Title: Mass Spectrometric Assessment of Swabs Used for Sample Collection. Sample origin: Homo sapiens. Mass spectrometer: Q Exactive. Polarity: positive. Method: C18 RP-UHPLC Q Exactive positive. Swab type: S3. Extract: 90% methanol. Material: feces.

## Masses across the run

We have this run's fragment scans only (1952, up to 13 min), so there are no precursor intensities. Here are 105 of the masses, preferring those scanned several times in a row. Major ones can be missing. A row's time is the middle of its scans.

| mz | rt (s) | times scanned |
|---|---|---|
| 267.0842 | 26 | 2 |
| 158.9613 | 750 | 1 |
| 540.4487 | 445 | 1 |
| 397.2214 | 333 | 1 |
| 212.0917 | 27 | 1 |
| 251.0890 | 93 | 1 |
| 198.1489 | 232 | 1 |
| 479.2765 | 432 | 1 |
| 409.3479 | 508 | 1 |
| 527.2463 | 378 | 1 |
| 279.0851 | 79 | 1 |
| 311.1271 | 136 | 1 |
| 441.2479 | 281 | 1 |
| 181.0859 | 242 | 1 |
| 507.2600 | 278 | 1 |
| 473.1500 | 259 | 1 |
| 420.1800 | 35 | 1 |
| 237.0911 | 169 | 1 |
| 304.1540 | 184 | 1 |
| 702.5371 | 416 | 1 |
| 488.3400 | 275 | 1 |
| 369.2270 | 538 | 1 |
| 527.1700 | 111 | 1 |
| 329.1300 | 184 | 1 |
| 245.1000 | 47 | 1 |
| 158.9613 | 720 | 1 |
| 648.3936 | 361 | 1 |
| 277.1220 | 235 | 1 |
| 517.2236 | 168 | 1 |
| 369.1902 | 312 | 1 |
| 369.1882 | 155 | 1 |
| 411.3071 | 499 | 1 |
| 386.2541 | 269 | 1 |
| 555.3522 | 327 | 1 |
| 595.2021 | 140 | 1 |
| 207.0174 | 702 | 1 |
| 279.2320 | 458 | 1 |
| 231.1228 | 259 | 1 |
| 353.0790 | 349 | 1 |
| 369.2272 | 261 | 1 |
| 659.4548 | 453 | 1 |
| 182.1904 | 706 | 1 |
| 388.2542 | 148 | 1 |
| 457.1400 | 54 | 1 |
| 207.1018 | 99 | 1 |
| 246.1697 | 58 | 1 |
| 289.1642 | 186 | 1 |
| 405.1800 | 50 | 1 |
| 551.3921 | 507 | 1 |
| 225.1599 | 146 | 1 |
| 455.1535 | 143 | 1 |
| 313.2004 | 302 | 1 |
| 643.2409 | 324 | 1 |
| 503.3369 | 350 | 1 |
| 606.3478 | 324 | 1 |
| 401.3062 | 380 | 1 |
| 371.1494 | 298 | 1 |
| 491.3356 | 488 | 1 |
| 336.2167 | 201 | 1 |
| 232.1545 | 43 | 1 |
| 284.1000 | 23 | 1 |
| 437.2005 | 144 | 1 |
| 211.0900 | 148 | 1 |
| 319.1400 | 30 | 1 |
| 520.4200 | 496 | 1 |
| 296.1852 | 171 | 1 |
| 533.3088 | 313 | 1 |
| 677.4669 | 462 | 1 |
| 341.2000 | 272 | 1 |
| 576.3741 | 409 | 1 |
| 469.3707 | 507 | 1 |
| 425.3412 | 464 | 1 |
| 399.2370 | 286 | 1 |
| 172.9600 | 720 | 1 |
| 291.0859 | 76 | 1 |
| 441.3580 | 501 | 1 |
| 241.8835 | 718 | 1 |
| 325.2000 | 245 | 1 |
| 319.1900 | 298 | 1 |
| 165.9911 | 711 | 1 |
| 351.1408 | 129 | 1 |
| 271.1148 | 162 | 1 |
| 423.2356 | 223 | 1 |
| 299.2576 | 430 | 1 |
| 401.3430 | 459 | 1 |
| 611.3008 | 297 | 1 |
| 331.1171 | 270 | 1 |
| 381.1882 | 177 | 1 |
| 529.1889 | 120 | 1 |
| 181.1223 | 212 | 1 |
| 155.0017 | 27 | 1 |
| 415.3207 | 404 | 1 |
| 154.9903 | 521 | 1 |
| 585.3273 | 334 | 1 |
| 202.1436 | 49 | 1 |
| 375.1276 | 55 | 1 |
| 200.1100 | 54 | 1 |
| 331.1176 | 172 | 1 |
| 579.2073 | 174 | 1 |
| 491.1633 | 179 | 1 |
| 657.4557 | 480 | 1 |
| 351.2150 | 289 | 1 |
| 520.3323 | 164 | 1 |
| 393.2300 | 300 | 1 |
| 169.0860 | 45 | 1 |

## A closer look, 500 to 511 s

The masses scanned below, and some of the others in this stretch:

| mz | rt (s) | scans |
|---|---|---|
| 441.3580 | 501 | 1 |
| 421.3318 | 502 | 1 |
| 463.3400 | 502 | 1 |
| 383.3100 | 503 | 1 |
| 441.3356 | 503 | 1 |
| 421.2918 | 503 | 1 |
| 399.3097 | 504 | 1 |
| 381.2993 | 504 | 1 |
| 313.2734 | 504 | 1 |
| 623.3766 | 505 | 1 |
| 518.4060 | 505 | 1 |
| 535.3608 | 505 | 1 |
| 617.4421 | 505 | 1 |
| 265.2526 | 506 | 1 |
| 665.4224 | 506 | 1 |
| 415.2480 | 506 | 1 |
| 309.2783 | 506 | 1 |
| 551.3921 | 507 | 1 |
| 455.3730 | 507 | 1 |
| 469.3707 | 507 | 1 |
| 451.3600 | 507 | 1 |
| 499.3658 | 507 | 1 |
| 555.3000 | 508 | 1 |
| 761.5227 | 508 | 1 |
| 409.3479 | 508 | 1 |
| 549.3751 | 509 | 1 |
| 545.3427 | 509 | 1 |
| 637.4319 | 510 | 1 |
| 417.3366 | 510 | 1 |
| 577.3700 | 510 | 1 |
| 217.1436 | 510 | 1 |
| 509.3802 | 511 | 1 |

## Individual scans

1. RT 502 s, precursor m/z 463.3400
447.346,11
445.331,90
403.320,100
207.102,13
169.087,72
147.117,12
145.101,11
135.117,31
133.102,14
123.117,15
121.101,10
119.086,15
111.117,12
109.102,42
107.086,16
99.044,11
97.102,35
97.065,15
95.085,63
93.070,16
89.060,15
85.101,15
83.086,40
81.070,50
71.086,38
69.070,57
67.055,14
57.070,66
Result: Precursor ion composition C28H47O5+; no structure assigned.
Peak formulas, by exact mass: m/z 57.070 C4H9+; m/z 67.055 C5H7+; m/z 69.070 C5H9+; m/z 71.086 C5H11+; m/z 81.070 C6H9+; m/z 83.086 C6H11+; m/z 85.101 C6H13+; m/z 93.070 C7H9+; m/z 95.085 C7H11+; m/z 97.065 C6H9O+; m/z 97.102 C7H13+; m/z 99.044 C5H7O2+; m/z 107.086 C8H11+; m/z 109.102 C8H13+; m/z 111.117 C8H15+; m/z 119.086 C9H11+; m/z 123.117 C9H15+; m/z 135.117 C10H15+; m/z 145.101 C11H13+; m/z 147.117 C11H15+; m/z 169.087 C9H13O3+; m/z 207.102 C12H15O3+; m/z 403.320 C26H43O3+ (C2H4O2 lost); m/z 445.331 C28H45O4+ (H2O lost)

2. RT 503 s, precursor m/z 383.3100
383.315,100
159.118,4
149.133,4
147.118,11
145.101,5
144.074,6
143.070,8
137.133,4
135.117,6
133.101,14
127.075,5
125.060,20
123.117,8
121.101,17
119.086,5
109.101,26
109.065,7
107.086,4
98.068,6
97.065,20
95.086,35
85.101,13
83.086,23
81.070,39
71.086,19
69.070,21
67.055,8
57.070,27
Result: Small ions: 149.133 C11H17+, 145.101 C11H13+, 143.070 C7H11O3+, 137.133 C10H17+, 135.117 C10H15+, 127.075 C7H11O2+, 125.060 C7H9O2+, 123.117 C9H15+, 119.086 C9H11+, 109.101 C8H13+, 109.065 C7H9O+, 107.086 C8H11+, 97.065 C6H9O+, 95.086 C7H11+, 85.101 C6H13+, 83.086 C6H11+, 81.070 C6H9+, 71.086 C5H11+, 69.070 C5H9+, 67.055 C5H7+, 57.070 C4H9+. No confident formula. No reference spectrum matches.

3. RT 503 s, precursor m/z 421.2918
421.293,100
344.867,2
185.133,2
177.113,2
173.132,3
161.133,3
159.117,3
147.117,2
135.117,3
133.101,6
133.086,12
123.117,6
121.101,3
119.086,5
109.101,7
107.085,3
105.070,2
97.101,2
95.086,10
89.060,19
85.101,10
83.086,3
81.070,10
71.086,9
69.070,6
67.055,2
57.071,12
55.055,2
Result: Ion formula probably C23H42NaO5+. Estimated probability 0.76.
Peak formulas, by exact mass: m/z 55.055 C4H7+; m/z 57.071 C4H9+; m/z 67.055 C5H7+; m/z 69.070 C5H9+; m/z 71.086 C5H11+; m/z 81.070 C6H9+; m/z 83.086 C6H11+; m/z 85.101 C6H13+; m/z 95.086 C7H11+; m/z 97.101 C7H13+; m/z 105.070 C8H9+; m/z 107.085 C8H11+; m/z 109.101 C8H13+; m/z 119.086 C9H11+; m/z 123.117 C9H15+; m/z 135.117 C10H15+; m/z 147.117 C11H15+; m/z 159.117 C12H15+; m/z 161.133 C12H17+; m/z 173.132 C13H17+; m/z 185.133 C14H17+; m/z 421.293 C23H42NaO5+ (precursor)

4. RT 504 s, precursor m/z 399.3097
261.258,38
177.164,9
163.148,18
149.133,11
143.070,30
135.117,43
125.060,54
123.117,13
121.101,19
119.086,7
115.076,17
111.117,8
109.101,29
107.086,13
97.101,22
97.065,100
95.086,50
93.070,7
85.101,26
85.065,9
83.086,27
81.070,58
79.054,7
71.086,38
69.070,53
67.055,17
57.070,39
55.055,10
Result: Ion formula probably C23H43O5+. Estimated probability 0.74.
Peak formulas, by exact mass: m/z 55.055 C4H7+; m/z 57.070 C4H9+; m/z 67.055 C5H7+; m/z 69.070 C5H9+; m/z 71.086 C5H11+; m/z 79.054 C6H7+; m/z 81.070 C6H9+; m/z 83.086 C6H11+; m/z 85.065 C5H9O+; m/z 85.101 C6H13+; m/z 93.070 C7H9+; m/z 95.086 C7H11+; m/z 97.065 C6H9O+; m/z 97.101 C7H13+; m/z 107.086 C8H11+; m/z 109.101 C8H13+; m/z 111.117 C8H15+; m/z 115.076 C6H11O2+; m/z 119.086 C9H11+; m/z 123.117 C9H15+; m/z 125.060 C7H9O2+; m/z 135.117 C10H15+; m/z 143.070 C7H11O3+; m/z 149.133 C11H17+; m/z 163.148 C12H19+; m/z 177.164 C13H21+; m/z 261.258 C19H33+

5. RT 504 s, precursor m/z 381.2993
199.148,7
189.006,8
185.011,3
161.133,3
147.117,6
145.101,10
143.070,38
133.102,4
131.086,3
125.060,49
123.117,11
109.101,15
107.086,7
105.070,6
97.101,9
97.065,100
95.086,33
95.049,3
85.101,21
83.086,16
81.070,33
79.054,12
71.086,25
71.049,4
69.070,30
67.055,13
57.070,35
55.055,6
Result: Ion formula C23H41O4+; adduct and structure open. Estimated probability 0.99.
Peak formulas, by exact mass: m/z 55.055 C4H7+; m/z 57.070 C4H9+; m/z 67.055 C5H7+; m/z 69.070 C5H9+; m/z 71.086 C5H11+; m/z 79.054 C6H7+; m/z 81.070 C6H9+; m/z 83.086 C6H11+; m/z 85.101 C6H13+; m/z 95.086 C7H11+; m/z 97.065 C6H9O+; m/z 97.101 C7H13+; m/z 105.070 C8H9+; m/z 107.086 C8H11+; m/z 109.101 C8H13+; m/z 123.117 C9H15+; m/z 125.060 C7H9O2+; m/z 143.070 C7H11O3+; m/z 145.101 C11H13+; m/z 147.117 C11H15+; m/z 199.148 C15H19+

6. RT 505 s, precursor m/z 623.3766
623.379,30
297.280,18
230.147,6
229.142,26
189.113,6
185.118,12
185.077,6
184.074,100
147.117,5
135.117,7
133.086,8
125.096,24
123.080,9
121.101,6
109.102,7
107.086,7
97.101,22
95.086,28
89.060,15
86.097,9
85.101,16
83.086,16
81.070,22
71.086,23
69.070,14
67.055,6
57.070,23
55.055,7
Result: Small ions: 147.117 C11H15+, 135.117 C10H15+, 123.080 C8H11O+, 109.102 C8H13+, 107.086 C8H11+, 97.101 C7H13+, 95.086 C7H11+, 89.060 C4H9O2+, 86.097 C5H12N+, 85.101 C6H13+, 83.086 C6H11+, 81.070 C6H9+, 71.086 C5H11+, 69.070 C5H9+, 67.055 C5H7+, 57.070 C4H9+, 55.055 C4H7+. No confident formula. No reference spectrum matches.

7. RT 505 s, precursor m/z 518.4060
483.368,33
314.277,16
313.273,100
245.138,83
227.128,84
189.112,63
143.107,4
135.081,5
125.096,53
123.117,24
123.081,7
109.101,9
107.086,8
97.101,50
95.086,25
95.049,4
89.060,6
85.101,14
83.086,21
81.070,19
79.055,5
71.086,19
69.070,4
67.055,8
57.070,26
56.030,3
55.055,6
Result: Ion formula probably C28H56NO7+.
Peak formulas, by exact mass: m/z 55.055 C4H7+; m/z 57.070 C4H9+; m/z 67.055 C5H7+; m/z 71.086 C5H11+; m/z 79.055 C6H7+; m/z 81.070 C6H9+; m/z 83.086 C6H11+; m/z 85.101 C6H13+; m/z 95.086 C7H11+; m/z 97.101 C7H13+; m/z 107.086 C8H11+; m/z 109.101 C8H13+; m/z 123.081 C8H11O+; m/z 123.117 C9H15+; m/z 135.081 C9H11O+; m/z 143.107 C8H15O2+; m/z 189.112 C9H17O4+; m/z 227.128 C12H19O4+; m/z 245.138 C12H21O5+; m/z 313.273 C19H37O3+; m/z 483.368 C28H51O6+ (H2O + NH3 lost)

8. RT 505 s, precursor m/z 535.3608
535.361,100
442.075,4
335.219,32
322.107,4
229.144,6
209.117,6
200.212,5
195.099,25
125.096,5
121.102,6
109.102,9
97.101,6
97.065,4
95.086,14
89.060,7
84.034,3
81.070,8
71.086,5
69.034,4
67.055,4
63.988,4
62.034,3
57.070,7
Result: Ion formula probably C29H52NaO7+. Estimated probability 0.51.
Peak formulas, by exact mass: m/z 57.070 C4H9+; m/z 67.055 C5H7+; m/z 69.034 C4H5O+; m/z 71.086 C5H11+; m/z 81.070 C6H9+; m/z 95.086 C7H11+; m/z 97.065 C6H9O+; m/z 97.101 C7H13+; m/z 109.102 C8H13+; m/z 195.099 C9H16NaO3+; m/z 209.117 C12H17O3+; m/z 229.144 C12H21O4+; m/z 335.219 C18H32NaO4+; m/z 535.361 C29H52NaO7+ (precursor)

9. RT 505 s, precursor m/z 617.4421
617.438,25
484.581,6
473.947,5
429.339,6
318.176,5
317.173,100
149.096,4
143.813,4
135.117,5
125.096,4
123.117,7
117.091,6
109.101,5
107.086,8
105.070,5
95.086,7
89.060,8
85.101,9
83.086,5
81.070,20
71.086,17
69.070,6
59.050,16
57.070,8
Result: Small ions: 123.117 C9H15+, 117.091 C6H13O2+, 109.101 C8H13+, 107.086 C8H11+, 105.070 C8H9+, 95.086 C7H11+, 89.060 C4H9O2+, 85.101 C6H13+, 83.086 C6H11+, 81.070 C6H9+, 71.086 C5H11+, 69.070 C5H9+, 59.050 C3H7O+, 57.070 C4H9+. No confident formula. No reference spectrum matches.

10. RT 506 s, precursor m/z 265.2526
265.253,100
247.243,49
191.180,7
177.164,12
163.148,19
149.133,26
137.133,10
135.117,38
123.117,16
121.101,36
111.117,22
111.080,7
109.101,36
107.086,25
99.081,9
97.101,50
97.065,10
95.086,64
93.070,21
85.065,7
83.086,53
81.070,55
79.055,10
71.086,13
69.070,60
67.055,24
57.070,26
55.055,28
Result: Lipid FA 18:1 (C18H34O2, [M+H-H2O]+), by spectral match. The chain is known only by its carbons and double bonds. Compound class: fatty acid.
Peak formulas, by exact mass: m/z 55.055 C4H7+; m/z 57.070 C4H9+; m/z 67.055 C5H7+; m/z 69.070 C5H9+; m/z 71.086 C5H11+; m/z 79.055 C6H7+; m/z 81.070 C6H9+; m/z 83.086 C6H11+; m/z 85.065 C5H9O+; m/z 93.070 C7H9+; m/z 95.086 C7H11+; m/z 97.065 C6H9O+; m/z 97.101 C7H13+; m/z 99.081 C6H11O+; m/z 107.086 C8H11+; m/z 109.101 C8H13+; m/z 111.080 C7H11O+; m/z 111.117 C8H15+; m/z 123.117 C9H15+; m/z 135.117 C10H15+; m/z 137.133 C10H17+; m/z 149.133 C11H17+; m/z 163.148 C12H19+; m/z 177.164 C13H21+ (C5H12O lost); m/z 191.180 C14H23+ (C4H10O lost); m/z 247.243 C18H31+ (H2O lost); m/z 265.253 C18H33O+ (precursor)

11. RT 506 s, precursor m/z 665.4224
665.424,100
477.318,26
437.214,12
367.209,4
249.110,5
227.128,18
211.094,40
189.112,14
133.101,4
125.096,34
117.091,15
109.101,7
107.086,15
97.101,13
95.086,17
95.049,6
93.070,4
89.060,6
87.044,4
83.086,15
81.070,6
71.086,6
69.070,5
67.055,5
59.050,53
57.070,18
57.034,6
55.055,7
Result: Ion formula probably C35H62NaO10+.
Peak formulas, by exact mass: m/z 55.055 C4H7+; m/z 57.034 C3H5O+; m/z 57.070 C4H9+; m/z 59.050 C3H7O+; m/z 67.055 C5H7+; m/z 69.070 C5H9+; m/z 71.086 C5H11+; m/z 81.070 C6H9+; m/z 83.086 C6H11+; m/z 87.044 C4H7O2+; m/z 93.070 C7H9+; m/z 95.049 C6H7O+; m/z 95.086 C7H11+; m/z 97.101 C7H13+; m/z 107.086 C8H11+; m/z 109.101 C8H13+; m/z 117.091 C6H13O2+; m/z 189.112 C9H17O4+; m/z 211.094 C9H16NaO4+; m/z 227.128 C12H19O4+; m/z 249.110 C12H18NaO4+; m/z 367.209 C18H32NaO6+; m/z 437.214 C21H34NaO8+; m/z 477.318 C26H46NaO6+; m/z 665.424 C35H62NaO10+ (precursor)

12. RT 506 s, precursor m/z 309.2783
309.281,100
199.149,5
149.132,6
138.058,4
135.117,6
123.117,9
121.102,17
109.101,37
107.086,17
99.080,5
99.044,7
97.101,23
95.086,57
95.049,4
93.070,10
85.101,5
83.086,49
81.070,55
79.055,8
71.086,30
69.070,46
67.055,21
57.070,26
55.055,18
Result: Ion formula C20H37O2+; adduct and structure open. Estimated probability 1.00. Class: Fatty Acyls.
Peak formulas, by exact mass: m/z 55.055 C4H7+; m/z 57.070 C4H9+; m/z 67.055 C5H7+; m/z 69.070 C5H9+; m/z 71.086 C5H11+; m/z 79.055 C6H7+; m/z 81.070 C6H9+; m/z 83.086 C6H11+; m/z 85.101 C6H13+; m/z 93.070 C7H9+; m/z 95.049 C6H7O+; m/z 95.086 C7H11+; m/z 97.101 C7H13+; m/z 99.044 C5H7O2+; m/z 99.080 C6H11O+; m/z 107.086 C8H11+; m/z 109.101 C8H13+; m/z 123.117 C9H15+; m/z 135.117 C10H15+; m/z 149.132 C11H17+; m/z 309.281 C20H37O2+ (precursor)

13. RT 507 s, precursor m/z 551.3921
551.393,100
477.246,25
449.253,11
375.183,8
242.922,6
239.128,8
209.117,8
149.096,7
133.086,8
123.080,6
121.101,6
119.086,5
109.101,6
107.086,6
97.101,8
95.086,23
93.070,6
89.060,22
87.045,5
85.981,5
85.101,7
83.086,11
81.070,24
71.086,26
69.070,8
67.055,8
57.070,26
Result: Small ions: 149.096 C10H13O+, 119.086 C9H11+, 109.101 C8H13+, 107.086 C8H11+, 97.101 C7H13+, 95.086 C7H11+, 93.070 C7H9+, 89.060 C4H9O2+, 87.045 C4H7O2+, 85.101 C6H13+, 83.086 C6H11+, 81.070 C6H9+, 71.086 C5H11+, 69.070 C5H9+, 67.055 C5H7+, 57.070 C4H9+. No confident formula. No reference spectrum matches.

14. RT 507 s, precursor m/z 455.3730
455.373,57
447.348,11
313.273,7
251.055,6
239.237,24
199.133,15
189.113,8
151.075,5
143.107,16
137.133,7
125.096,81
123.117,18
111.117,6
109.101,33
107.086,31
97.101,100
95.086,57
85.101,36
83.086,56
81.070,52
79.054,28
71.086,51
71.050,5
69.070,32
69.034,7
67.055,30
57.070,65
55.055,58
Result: Ion formula probably C27H51O5+. Estimated probability 0.88. Class: Glycerolipids.
Peak formulas, by exact mass: m/z 55.055 C4H7+; m/z 57.070 C4H9+; m/z 67.055 C5H7+; m/z 69.034 C4H5O+; m/z 69.070 C5H9+; m/z 71.050 C4H7O+; m/z 71.086 C5H11+; m/z 79.054 C6H7+; m/z 81.070 C6H9+; m/z 83.086 C6H11+; m/z 85.101 C6H13+; m/z 95.086 C7H11+; m/z 97.101 C7H13+; m/z 107.086 C8H11+; m/z 109.101 C8H13+; m/z 111.117 C8H15+; m/z 123.117 C9H15+; m/z 137.133 C10H17+; m/z 143.107 C8H15O2+; m/z 151.075 C9H11O2+; m/z 189.113 C9H17O4+; m/z 199.133 C11H19O3+; m/z 239.237 C16H31O+; m/z 313.273 C19H37O3+; m/z 455.373 C27H51O5+ (precursor)

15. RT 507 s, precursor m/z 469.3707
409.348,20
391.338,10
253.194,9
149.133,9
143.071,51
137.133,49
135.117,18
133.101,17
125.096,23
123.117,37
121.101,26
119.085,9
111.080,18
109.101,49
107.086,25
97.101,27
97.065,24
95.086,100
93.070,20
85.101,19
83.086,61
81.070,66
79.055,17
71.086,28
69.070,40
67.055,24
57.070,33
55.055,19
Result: Small ions: 149.133 C11H17+, 143.071 C7H11O3+, 137.133 C10H17+, 135.117 C10H15+, 123.117 C9H15+, 119.085 C9H11+, 111.080 C7H11O+, 109.101 C8H13+, 107.086 C8H11+, 97.101 C7H13+, 97.065 C6H9O+, 95.086 C7H11+, 93.070 C7H9+, 85.101 C6H13+, 83.086 C6H11+, 81.070 C6H9+, 79.055 C6H7+, 71.086 C5H11+, 69.070 C5H9+, 67.055 C5H7+, 57.070 C4H9+, 55.055 C4H7+. Candidate ion formulas, none certain: C28H53O3S+, score 0.40. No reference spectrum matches.

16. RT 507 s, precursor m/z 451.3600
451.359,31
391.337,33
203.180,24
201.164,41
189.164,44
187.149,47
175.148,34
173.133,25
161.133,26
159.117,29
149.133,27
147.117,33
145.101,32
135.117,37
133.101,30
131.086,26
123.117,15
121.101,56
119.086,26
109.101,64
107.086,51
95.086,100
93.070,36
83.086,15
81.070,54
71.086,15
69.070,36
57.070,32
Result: Small ions: 173.133 C13H17+, 161.133 C12H17+, 159.117 C12H15+, 149.133 C11H17+, 147.117 C11H15+, 145.101 C11H13+, 135.117 C10H15+, 131.086 C10H11+, 123.117 C9H15+, 119.086 C9H11+, 109.101 C8H13+, 107.086 C8H11+, 95.086 C7H11+, 93.070 C7H9+, 83.086 C6H11+, 81.070 C6H9+, 71.086 C5H11+, 69.070 C5H9+, 57.070 C4H9+. Candidate ion formulas, none certain: C28H51O2S+, score 0.13. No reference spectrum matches.

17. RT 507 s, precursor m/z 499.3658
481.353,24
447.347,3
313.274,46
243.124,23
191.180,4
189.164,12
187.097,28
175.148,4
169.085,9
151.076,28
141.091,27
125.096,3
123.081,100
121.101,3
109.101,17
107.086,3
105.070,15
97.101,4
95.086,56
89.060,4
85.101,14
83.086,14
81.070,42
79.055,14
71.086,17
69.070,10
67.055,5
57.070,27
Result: Ion formula probably C28H51O7+.
Peak formulas, by exact mass: m/z 57.070 C4H9+; m/z 67.055 C5H7+; m/z 69.070 C5H9+; m/z 71.086 C5H11+; m/z 79.055 C6H7+; m/z 81.070 C6H9+; m/z 83.086 C6H11+; m/z 85.101 C6H13+; m/z 95.086 C7H11+; m/z 97.101 C7H13+; m/z 105.070 C8H9+; m/z 109.101 C8H13+; m/z 123.081 C8H11O+; m/z 141.091 C8H13O2+; m/z 151.076 C9H11O2+; m/z 169.085 C9H13O3+; m/z 175.148 C13H19+; m/z 187.097 C9H15O4+; m/z 189.164 C14H21+; m/z 243.124 C12H19O5+; m/z 313.274 C19H37O3+; m/z 481.353 C28H49O6+ (H2O lost)

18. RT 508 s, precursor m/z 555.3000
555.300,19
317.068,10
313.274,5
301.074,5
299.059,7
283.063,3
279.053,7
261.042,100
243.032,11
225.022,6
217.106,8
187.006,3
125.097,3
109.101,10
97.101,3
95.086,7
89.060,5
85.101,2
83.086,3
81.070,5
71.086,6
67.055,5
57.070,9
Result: Small ions: 109.101 C8H13+, 95.086 C7H11+, 89.060 C4H9O2+, 81.070 C6H9+, 71.086 C5H11+, 67.055 C5H7+, 57.070 C4H9+. No confident formula. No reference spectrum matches.

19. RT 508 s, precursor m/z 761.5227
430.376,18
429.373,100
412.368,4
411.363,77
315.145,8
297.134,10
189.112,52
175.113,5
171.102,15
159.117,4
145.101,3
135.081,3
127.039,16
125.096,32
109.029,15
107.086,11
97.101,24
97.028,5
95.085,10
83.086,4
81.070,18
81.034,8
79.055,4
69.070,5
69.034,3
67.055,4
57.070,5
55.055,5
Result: Ion formula probably C44H73O10+. Estimated probability 0.60.
Peak formulas, by exact mass: m/z 55.055 C4H7+; m/z 57.070 C4H9+; m/z 69.070 C5H9+; m/z 81.034 C5H5O+; m/z 81.070 C6H9+; m/z 95.085 C7H11+; m/z 97.028 C5H5O2+; m/z 97.101 C7H13+; m/z 107.086 C8H11+; m/z 109.029 C6H5O2+; m/z 127.039 C6H7O3+; m/z 159.117 C12H15+; m/z 171.102 C9H15O3+; m/z 175.113 C12H15O+; m/z 189.112 C9H17O4+; m/z 297.134 C15H21O6+; m/z 315.145 C15H23O7+; m/z 411.363 C29H47O+; m/z 429.373 C29H49O2+

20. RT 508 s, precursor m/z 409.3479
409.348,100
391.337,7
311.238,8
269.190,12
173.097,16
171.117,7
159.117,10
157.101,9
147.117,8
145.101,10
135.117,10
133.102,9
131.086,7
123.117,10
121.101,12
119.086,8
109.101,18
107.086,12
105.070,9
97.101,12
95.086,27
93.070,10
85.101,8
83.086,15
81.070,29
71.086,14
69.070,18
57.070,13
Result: Ion formula C29H45O+; adduct and structure open. Estimated probability 1.00.
Peak formulas, by exact mass: m/z 57.070 C4H9+; m/z 69.070 C5H9+; m/z 71.086 C5H11+; m/z 81.070 C6H9+; m/z 83.086 C6H11+; m/z 85.101 C6H13+; m/z 93.070 C7H9+; m/z 95.086 C7H11+; m/z 97.101 C7H13+; m/z 105.070 C8H9+; m/z 107.086 C8H11+; m/z 109.101 C8H13+; m/z 119.086 C9H11+; m/z 123.117 C9H15+; m/z 131.086 C10H11+; m/z 135.117 C10H15+; m/z 145.101 C11H13+; m/z 147.117 C11H15+; m/z 157.101 C12H13+; m/z 159.117 C12H15+; m/z 171.117 C13H15+; m/z 173.097 C12H13O+; m/z 269.190 C19H25O+; m/z 311.238 C22H31O+ (C7H14 lost); m/z 391.337 C29H43+ (H2O lost); m/z 409.348 C29H45O+ (precursor)

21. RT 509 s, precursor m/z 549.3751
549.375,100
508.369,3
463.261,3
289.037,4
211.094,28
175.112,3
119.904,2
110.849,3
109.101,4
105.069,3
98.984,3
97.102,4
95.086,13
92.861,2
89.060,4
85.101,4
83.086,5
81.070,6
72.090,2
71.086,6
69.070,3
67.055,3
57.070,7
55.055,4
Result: Small ions: 109.101 C8H13+, 105.069 C8H9+, 97.102 C7H13+, 95.086 C7H11+, 89.060 C4H9O2+, 85.101 C6H13+, 83.086 C6H11+, 81.070 C6H9+, 71.086 C5H11+, 69.070 C5H9+, 67.055 C5H7+, 57.070 C4H9+, 55.055 C4H7+. Candidate ion formulas, none certain: C30H54NaO7+, score 0.19. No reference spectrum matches.

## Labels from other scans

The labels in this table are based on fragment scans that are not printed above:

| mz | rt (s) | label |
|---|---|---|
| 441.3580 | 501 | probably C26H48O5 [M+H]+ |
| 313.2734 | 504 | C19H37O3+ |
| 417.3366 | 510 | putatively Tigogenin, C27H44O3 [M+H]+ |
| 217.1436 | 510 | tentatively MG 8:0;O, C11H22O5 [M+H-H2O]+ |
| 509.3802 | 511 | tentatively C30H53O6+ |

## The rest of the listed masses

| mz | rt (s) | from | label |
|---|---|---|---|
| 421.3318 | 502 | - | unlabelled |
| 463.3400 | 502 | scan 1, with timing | C28H47O5+, though it may just be [M+Na]+ of the molecule that gives 441.3580 (C26H48O5) |
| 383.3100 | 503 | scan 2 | unlabelled |
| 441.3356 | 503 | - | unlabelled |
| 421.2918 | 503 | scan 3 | tentatively C23H42NaO5+ |
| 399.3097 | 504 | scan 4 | tentatively C23H43O5+ |
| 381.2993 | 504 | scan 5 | C23H41O4+ |
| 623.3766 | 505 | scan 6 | unlabelled |
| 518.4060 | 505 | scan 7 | tentatively C28H56NO7+ |
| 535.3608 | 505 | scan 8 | tentatively C29H52NaO7+ |
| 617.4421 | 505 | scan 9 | unlabelled |
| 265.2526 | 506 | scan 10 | putatively FA 18:1, C18H34O2 [M+H-H2O]+ |
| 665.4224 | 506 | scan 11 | tentatively C35H62NaO10+ |
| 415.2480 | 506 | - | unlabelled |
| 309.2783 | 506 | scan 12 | C20H37O2+ |
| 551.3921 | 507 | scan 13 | unlabelled |
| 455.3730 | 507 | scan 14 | tentatively C27H51O5+ |
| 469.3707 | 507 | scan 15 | unlabelled |
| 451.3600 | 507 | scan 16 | unlabelled |
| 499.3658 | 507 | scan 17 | tentatively C28H51O7+ |
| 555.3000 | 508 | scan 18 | unlabelled |
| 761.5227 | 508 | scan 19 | tentatively C44H73O10+ |
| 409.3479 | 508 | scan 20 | C29H45O+ |
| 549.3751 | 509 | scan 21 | unlabelled |
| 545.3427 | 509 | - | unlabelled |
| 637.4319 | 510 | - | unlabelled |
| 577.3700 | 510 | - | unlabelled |